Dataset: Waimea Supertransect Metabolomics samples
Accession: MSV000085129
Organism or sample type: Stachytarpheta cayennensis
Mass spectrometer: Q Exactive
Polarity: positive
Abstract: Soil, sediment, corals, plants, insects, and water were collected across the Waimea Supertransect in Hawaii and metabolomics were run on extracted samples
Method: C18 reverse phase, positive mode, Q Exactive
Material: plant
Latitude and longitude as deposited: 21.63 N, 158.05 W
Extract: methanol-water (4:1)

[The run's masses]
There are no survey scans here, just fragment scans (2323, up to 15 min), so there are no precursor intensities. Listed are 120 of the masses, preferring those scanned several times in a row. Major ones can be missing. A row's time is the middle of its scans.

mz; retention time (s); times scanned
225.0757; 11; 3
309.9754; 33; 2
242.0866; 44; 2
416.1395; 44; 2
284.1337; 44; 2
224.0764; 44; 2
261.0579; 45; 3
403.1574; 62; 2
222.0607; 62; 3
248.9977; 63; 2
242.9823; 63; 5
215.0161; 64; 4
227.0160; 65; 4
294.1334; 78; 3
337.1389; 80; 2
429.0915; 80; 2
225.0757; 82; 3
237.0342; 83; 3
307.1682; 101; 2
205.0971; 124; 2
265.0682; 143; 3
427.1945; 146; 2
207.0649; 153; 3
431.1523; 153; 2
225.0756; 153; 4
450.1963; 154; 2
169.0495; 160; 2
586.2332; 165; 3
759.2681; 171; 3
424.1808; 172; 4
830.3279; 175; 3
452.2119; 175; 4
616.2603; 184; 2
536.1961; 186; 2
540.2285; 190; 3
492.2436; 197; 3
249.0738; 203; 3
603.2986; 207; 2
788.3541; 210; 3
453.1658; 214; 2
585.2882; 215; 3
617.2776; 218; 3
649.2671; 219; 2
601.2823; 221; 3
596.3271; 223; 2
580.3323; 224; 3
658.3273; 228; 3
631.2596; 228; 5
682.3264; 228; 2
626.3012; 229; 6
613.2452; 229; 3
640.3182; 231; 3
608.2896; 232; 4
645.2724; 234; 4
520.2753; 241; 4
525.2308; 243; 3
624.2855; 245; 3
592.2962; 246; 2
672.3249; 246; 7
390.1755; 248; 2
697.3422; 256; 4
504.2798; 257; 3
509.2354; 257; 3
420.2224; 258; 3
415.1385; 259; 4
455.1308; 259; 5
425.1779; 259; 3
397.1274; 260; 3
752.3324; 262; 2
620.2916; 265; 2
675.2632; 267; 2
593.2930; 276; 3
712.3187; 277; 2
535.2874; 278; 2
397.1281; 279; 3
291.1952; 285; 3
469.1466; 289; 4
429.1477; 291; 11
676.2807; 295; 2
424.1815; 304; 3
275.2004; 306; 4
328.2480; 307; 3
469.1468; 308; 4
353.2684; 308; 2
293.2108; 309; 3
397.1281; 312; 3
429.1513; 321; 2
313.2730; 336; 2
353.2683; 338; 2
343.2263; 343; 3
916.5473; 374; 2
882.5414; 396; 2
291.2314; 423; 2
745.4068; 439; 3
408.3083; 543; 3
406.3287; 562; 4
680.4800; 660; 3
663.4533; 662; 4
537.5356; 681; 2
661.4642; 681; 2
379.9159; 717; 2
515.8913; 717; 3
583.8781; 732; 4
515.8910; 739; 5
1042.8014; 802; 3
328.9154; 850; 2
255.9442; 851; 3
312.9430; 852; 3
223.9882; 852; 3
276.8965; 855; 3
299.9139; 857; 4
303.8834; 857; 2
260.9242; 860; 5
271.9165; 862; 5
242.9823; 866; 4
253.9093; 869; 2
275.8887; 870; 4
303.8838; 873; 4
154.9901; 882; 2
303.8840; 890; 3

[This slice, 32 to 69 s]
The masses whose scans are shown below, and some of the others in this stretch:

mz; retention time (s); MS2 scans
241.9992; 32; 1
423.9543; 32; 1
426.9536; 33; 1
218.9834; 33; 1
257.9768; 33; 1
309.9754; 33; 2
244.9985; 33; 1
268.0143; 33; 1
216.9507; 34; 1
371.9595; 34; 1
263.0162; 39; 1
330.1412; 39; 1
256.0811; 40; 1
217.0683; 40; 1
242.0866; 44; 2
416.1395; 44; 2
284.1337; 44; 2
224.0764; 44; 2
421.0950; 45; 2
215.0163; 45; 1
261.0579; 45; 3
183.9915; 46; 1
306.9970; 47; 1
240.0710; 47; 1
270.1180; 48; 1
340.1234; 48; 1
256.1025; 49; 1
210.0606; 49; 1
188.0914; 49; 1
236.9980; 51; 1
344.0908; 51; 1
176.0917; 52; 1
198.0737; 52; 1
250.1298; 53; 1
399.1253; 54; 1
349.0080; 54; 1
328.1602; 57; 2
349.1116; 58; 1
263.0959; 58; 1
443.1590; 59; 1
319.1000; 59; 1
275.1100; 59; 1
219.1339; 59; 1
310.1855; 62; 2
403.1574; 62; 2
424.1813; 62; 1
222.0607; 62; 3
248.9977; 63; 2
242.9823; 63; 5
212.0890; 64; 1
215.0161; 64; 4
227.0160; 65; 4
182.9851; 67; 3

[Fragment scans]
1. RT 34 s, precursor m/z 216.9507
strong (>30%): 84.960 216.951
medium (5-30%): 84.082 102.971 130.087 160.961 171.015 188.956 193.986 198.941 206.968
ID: Likely inorganic or metal-containing ion. Confidence 0.80.

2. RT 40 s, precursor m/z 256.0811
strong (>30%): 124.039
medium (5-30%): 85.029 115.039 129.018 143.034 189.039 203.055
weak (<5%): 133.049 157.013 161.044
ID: [M+H]+ of C11H13NO6; best candidate, uncertain: ribosylnicotinic acid, O=C([O-])c1ccc[n+](C2OC(CO)C(O)C2O)c1. Confidence 0.64.
Chance of each structure for C11H13NO6 [M+H]+:
  ribosylnicotinic acid, O=C([O-])c1ccc[n+](C2OC(CO)C(O)C2O)c1, p=0.64
  O=C([O-])c1ccc[n+](C2OCC(O)C(O)C2O)c1, p=0.06
  not listed, p=0.30
Peak assignments:
  203.055 C8H11O6+ loss of C3H3N
  189.039 C7H9O6+ loss of C4H5N
  161.044 C6H9O5+ loss of C5H5NO
  157.013 C6H5O5+ loss of C5H9NO
  143.034 C6H7O4+
  133.049 C5H9O4+
  129.018 C5H5O4+
  124.039 C6H6NO2+
  115.039 C5H7O3+
  85.029 C4H5O2+

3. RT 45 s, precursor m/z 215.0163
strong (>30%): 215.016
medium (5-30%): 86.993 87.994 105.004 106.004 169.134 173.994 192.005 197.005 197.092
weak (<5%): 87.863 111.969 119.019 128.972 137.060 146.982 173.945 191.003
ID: The ion is C6H8NaO7+. A better scan would help confirm this.

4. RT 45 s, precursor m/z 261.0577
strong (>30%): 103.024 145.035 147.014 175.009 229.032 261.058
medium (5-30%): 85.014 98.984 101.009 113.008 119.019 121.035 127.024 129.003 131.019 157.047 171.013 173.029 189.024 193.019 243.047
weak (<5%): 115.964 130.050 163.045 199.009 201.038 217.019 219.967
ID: The ion is C8H14NaO8+. A better scan would help confirm this.

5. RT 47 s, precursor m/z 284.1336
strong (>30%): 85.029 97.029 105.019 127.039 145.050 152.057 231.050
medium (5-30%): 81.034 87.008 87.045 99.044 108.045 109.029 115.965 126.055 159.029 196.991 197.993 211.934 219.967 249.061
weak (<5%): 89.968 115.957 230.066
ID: Likely formula C10H18O8 ([M+NH4]+, ion C10H22NO8+). A better scan would help confirm this. Confidence 0.92.
Peak assignments:
  145.050 C6H9O4+
  127.039 C6H7O3+
  109.029 C6H5O2+
  105.019 C3H5O4+
  99.044 C5H7O2+
  97.029 C5H5O2+
  87.045 C4H7O2+
  87.008 C3H3O3+
  85.029 C4H5O2+
  81.034 C5H5O+

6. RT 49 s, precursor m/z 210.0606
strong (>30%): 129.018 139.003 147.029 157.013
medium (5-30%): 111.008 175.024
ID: Putatively Citric acid (C6H8O7, [M+NH4]+): O=C(O)CC(O)(CC(=O)O)C(=O)O. Compound class: Carboxylic acids and derivatives.
Peak assignments:
  175.024 C6H7O6+ loss of H2O + NH3
  157.013 C6H5O5+ loss of 2 H2O + NH3
  147.029 C5H7O5+ loss of CH5NO2
  129.018 C5H5O4+
  111.008 C5H3O3+

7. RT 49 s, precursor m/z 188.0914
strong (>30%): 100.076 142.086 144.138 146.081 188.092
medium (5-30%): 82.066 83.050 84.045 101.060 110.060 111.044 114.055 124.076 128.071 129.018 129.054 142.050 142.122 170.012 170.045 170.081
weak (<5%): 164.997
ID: Likely formula C8H13NO4 ([M+H]+, ion C8H14NO4+). Confidence 0.89.
Chance of each structure for C8H13NO4 [M+H]+:
  5-(acetamidomethyl)oxolane-2-carboxylic acid, CC(=O)NCC1CCC(C(=O)O)O1, p=0.08
  6-acetamido-2-oxohexanoic acid, CC(=O)NCCCCC(=O)C(=O)O, p=0.04
  not listed, p=0.88
Peak assignments:
  188.092 C8H14NO4+ precursor
  170.081 C8H12NO3+ loss of H2O
  146.081 C6H12NO3+ loss of C2H2O
  142.086 C7H12NO2+ loss of CH2O2
  142.050 C6H8NO3+ loss of C2H6O
  129.054 C6H9O3+ loss of C2H5NO
  129.018 C5H5O4+ loss of C3H9N
  128.071 C6H10NO2+ loss of C2H4O2
  124.076 C7H10NO+ loss of CH2O2 + H2O
  114.055 C5H8NO2+ loss of C3H6O2
  111.044 C6H7O2+ loss of C2H7NO2
  110.060 C6H8NO+ loss of C2H6O3
  101.060 C5H9O2+ loss of C3H5NO2
  100.076 C5H10NO+ loss of C3H4O3
  84.045 C4H6NO+
  83.050 C5H7O+
  82.066 C5H8N+

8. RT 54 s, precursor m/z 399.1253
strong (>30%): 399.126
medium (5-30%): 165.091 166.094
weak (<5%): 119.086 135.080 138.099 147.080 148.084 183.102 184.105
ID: Best ion formula, uncertain: C16H24NaO10+. This ion alone may not settle the call.

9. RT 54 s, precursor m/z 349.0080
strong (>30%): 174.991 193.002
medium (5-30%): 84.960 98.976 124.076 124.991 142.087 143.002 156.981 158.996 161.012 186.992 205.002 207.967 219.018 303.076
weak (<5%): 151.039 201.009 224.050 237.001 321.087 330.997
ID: Likely metal adduct ion. Confidence 0.57.

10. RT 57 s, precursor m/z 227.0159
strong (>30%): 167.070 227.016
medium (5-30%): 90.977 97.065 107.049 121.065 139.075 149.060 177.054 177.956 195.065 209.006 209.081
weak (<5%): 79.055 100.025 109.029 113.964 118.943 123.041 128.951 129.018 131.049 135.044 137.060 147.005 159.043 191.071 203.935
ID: Best ion formula, uncertain: C7H8NaO7+.

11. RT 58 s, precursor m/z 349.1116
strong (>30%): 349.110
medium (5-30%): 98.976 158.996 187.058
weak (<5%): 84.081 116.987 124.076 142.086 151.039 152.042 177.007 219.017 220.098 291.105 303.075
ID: Small ions: 151.039 C8H7O3+, 142.086 C7H12NO2+, 124.076 C7H10NO+, 84.081 C5H10N+.

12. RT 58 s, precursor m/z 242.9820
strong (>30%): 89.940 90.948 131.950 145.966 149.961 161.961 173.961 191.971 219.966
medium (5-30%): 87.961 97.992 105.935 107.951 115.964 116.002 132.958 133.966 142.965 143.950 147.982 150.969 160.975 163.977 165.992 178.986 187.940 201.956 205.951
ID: Likely inorganic or metal-containing ion. Confidence 0.80.

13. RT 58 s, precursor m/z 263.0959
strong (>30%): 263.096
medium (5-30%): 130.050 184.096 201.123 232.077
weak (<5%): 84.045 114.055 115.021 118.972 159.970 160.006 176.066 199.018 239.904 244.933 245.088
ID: Small ions: 84.045 C4H6NO+.

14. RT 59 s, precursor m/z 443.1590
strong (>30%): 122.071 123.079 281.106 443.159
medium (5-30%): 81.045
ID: Best ion formula, uncertain: C18H27N4O7S+. Confidence 0.67.
Chance of each structure for C18H26N4O7S [M+H]+:
  Cc1ncc(Cn2c(C)c(CCOC3OC(CO)C(O)C(O)C3O)sc2=O)c(N)n1 (in silico), p=0.17
  not listed, p=0.83
Peak assignments:
  443.159 C18H27N4O7S+ precursor
  281.106 C12H17N4O2S+
  123.079 C6H9N3+•
  122.071 C6H8N3+
  81.045 C4H5N2+

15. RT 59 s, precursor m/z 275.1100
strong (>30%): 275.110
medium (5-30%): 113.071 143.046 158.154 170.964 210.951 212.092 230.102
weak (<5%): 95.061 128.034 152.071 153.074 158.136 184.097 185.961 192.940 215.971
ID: The ion is C10H20NaO7+. This ion alone may not settle the call.

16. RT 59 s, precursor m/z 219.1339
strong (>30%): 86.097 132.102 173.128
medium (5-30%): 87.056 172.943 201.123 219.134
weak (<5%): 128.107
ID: [M+H]+ of C9H18N2O4; probably Serylleucine, CC(C)CC(NC(=O)C(N)CO)C(=O)O or a near isomer. Confidence 0.71. Class: Carboxylic acids and derivatives.
Peak assignments:
  219.134 C9H19N2O4+ precursor
  201.123 C9H17N2O3+ loss of H2O
  173.128 C8H17N2O2+ loss of CH2O2
  132.102 C6H14NO2+ loss of C3H5NO2
  128.107 C7H14NO+ loss of C2H5NO3
  87.056 C3H7N2O+
  86.097 C5H12N+

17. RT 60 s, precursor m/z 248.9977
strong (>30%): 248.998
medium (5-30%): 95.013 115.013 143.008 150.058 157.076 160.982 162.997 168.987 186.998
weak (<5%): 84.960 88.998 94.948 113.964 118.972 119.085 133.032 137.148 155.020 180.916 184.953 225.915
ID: Likely inorganic or metal-containing ion. A better scan would help confirm this. Confidence 0.78.

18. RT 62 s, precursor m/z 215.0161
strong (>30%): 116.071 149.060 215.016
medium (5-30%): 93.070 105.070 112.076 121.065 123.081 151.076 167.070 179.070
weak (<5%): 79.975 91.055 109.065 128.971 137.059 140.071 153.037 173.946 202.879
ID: Best ion formula, uncertain: C6H8NaO7+. A better scan would help confirm this. Much of the strong signal is not assigned to this ion.

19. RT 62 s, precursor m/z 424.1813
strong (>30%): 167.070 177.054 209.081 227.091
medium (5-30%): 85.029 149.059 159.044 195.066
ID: Likely formula C17H26O11 ([M+NH4]+, ion C17H30NO11+). Confidence 1.00.
Chance of each structure for C17H26O11 [M+NH4]+:
  COc1cc(C(O)C(O)CO)cc(OC)c1OC1OC(CO)C(O)C(O)C1O, p=0.15
  COc1cc(C(O)C(CO)OC2OC(CO)C(O)C(O)C2O)cc(OC)c1O, p=0.13
  COc1cc(C(OC2OC(CO)C(O)C(O)C2O)C(O)CO)cc(OC)c1O, p=0.12
  COc1cc(C(O)C(O)COC2OC(CO)C(O)C(O)C2O)cc(OC)c1O, p=0.03
  not listed, p=0.57
Peak assignments:
  227.091 C11H15O5+
  209.081 C11H13O4+
  195.066 C10H11O4+
  177.054 C10H9O3+
  167.070 C9H11O3+
  159.044 C10H7O2+
  149.059 C9H9O2+
  85.029 C4H5O2+

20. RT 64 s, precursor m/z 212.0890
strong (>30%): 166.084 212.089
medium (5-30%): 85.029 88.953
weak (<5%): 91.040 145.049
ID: Likely formula C8H15NO4 ([M+Na]+, ion C8H15NNaO4+). Confidence 0.83.
Peak assignments:
  212.089 C8H15NNaO4+ precursor
  166.084 C7H13NNaO2+ loss of CH2O2
  145.049 C6H9O4+ loss of C2H6NNa
  91.040 C3H7O3+
  85.029 C4H5O2+

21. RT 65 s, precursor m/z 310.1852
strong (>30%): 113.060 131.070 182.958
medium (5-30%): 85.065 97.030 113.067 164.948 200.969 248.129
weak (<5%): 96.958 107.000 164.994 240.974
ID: [M+Na]+ of C12H25N5O3; a weak lead is isoleucylarginine, CCC(C)C(N)C(=O)NC(CCCN=C(N)N)C(=O)O or something close to it. Confidence 0.63. Class: Carboxylic acids and derivatives. This ion alone may not settle the call.
Peak assignments:
  131.070 C6H11O3+
  113.060 C6H9O2+
  85.065 C5H9O+

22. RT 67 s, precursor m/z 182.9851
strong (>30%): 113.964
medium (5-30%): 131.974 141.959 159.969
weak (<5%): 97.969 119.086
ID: Likely inorganic or metal-containing ion. Confidence 0.80.

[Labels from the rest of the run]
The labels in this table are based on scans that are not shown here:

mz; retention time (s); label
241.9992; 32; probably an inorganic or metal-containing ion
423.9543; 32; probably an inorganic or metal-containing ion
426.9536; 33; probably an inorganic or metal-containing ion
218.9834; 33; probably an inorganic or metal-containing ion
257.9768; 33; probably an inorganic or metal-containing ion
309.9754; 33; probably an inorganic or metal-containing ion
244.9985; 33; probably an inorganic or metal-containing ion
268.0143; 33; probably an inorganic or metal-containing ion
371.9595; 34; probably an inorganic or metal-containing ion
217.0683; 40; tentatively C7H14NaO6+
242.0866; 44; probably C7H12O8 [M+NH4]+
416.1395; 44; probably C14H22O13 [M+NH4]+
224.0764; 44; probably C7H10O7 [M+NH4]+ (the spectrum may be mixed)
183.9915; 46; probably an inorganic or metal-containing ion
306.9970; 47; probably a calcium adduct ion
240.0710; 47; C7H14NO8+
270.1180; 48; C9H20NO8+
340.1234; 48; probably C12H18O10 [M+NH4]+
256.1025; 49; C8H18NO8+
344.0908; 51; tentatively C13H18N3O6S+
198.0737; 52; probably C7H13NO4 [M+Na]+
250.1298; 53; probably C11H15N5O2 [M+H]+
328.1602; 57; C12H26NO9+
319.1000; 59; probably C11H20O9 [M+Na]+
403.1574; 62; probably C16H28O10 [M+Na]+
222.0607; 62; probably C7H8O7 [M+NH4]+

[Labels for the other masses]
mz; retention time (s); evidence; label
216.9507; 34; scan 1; probably an inorganic or metal-containing ion
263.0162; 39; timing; probably [M+K]+ of the molecule that gives 242.0866 (C7H12O8)
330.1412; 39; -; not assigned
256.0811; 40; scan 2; tentatively ribosylnicotinic acid, C11H13NO6 [M+H]+
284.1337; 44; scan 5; probably C10H18O8 [M+NH4]+
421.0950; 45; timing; probably [M+Na]+ of the molecule that gives 416.1395 (C14H22O13)
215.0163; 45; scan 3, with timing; probably [M+Na]+ of the molecule that gives 210.0606 (putatively Citric acid)
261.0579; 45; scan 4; probably C8H14NaO8+
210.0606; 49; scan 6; putatively Citric acid, C6H8O7 [M+NH4]+
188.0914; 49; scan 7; probably C8H13NO4 [M+H]+
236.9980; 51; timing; probably [M+2Na-H]+ of the molecule that gives 210.0606 (putatively Citric acid)
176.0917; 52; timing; probably [M+H]+ of the molecule that gives 198.0737 (C7H13NO4)
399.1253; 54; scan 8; tentatively C16H24NaO10+
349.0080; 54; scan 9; probably a metal adduct ion
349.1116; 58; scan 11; not assigned
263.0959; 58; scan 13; not assigned
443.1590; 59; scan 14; tentatively C18H27N4O7S+
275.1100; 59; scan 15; probably C10H20NaO7+
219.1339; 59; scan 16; likely Serylleucine or an isomer, C9H18N2O4 [M+H]+
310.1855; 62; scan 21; tentatively isoleucylarginine or an isomer, C12H25N5O3 [M+Na]+
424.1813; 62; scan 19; probably C17H26O11 [M+NH4]+
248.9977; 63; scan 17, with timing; probably [M+2Na-H]+ of the molecule that gives 222.0607 (C7H8O7)
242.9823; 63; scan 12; probably an inorganic or metal-containing ion
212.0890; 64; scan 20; probably C8H15NO4 [M+Na]+
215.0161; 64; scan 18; tentatively C6H8NaO7+ (the spectrum may be mixed)
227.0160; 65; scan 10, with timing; probably [M+Na]+ of the molecule that gives 222.0607 (C7H8O7)
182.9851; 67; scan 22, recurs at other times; probably an inorganic or metal-containing ion (perhaps background, or a peak's tail)

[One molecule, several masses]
- At 44 s, 2 masses probably come from one molecule, C7H12O8: 242.0866 [M+NH4]+ and 263.0162 [M+K]+.
- At 44 s, 2 masses probably come from one molecule, C14H22O13: 416.1395 [M+NH4]+ and 421.0950 [M+Na]+.
- At 49 s, 3 masses probably come from one molecule, putatively Citric acid (C6H8O7): 210.0606 [M+NH4]+, 215.0163 [M+Na]+ and 236.9980 [M+2Na-H]+.
- At 52 s, 2 masses probably come from one molecule, C7H13NO4: 198.0737 [M+Na]+ and 176.0917 [M+H]+.
- At 62 s, 3 masses probably come from one molecule, C7H8O7: 222.0607 [M+NH4]+, 227.0160 [M+Na]+ and 248.9977 [M+2Na-H]+.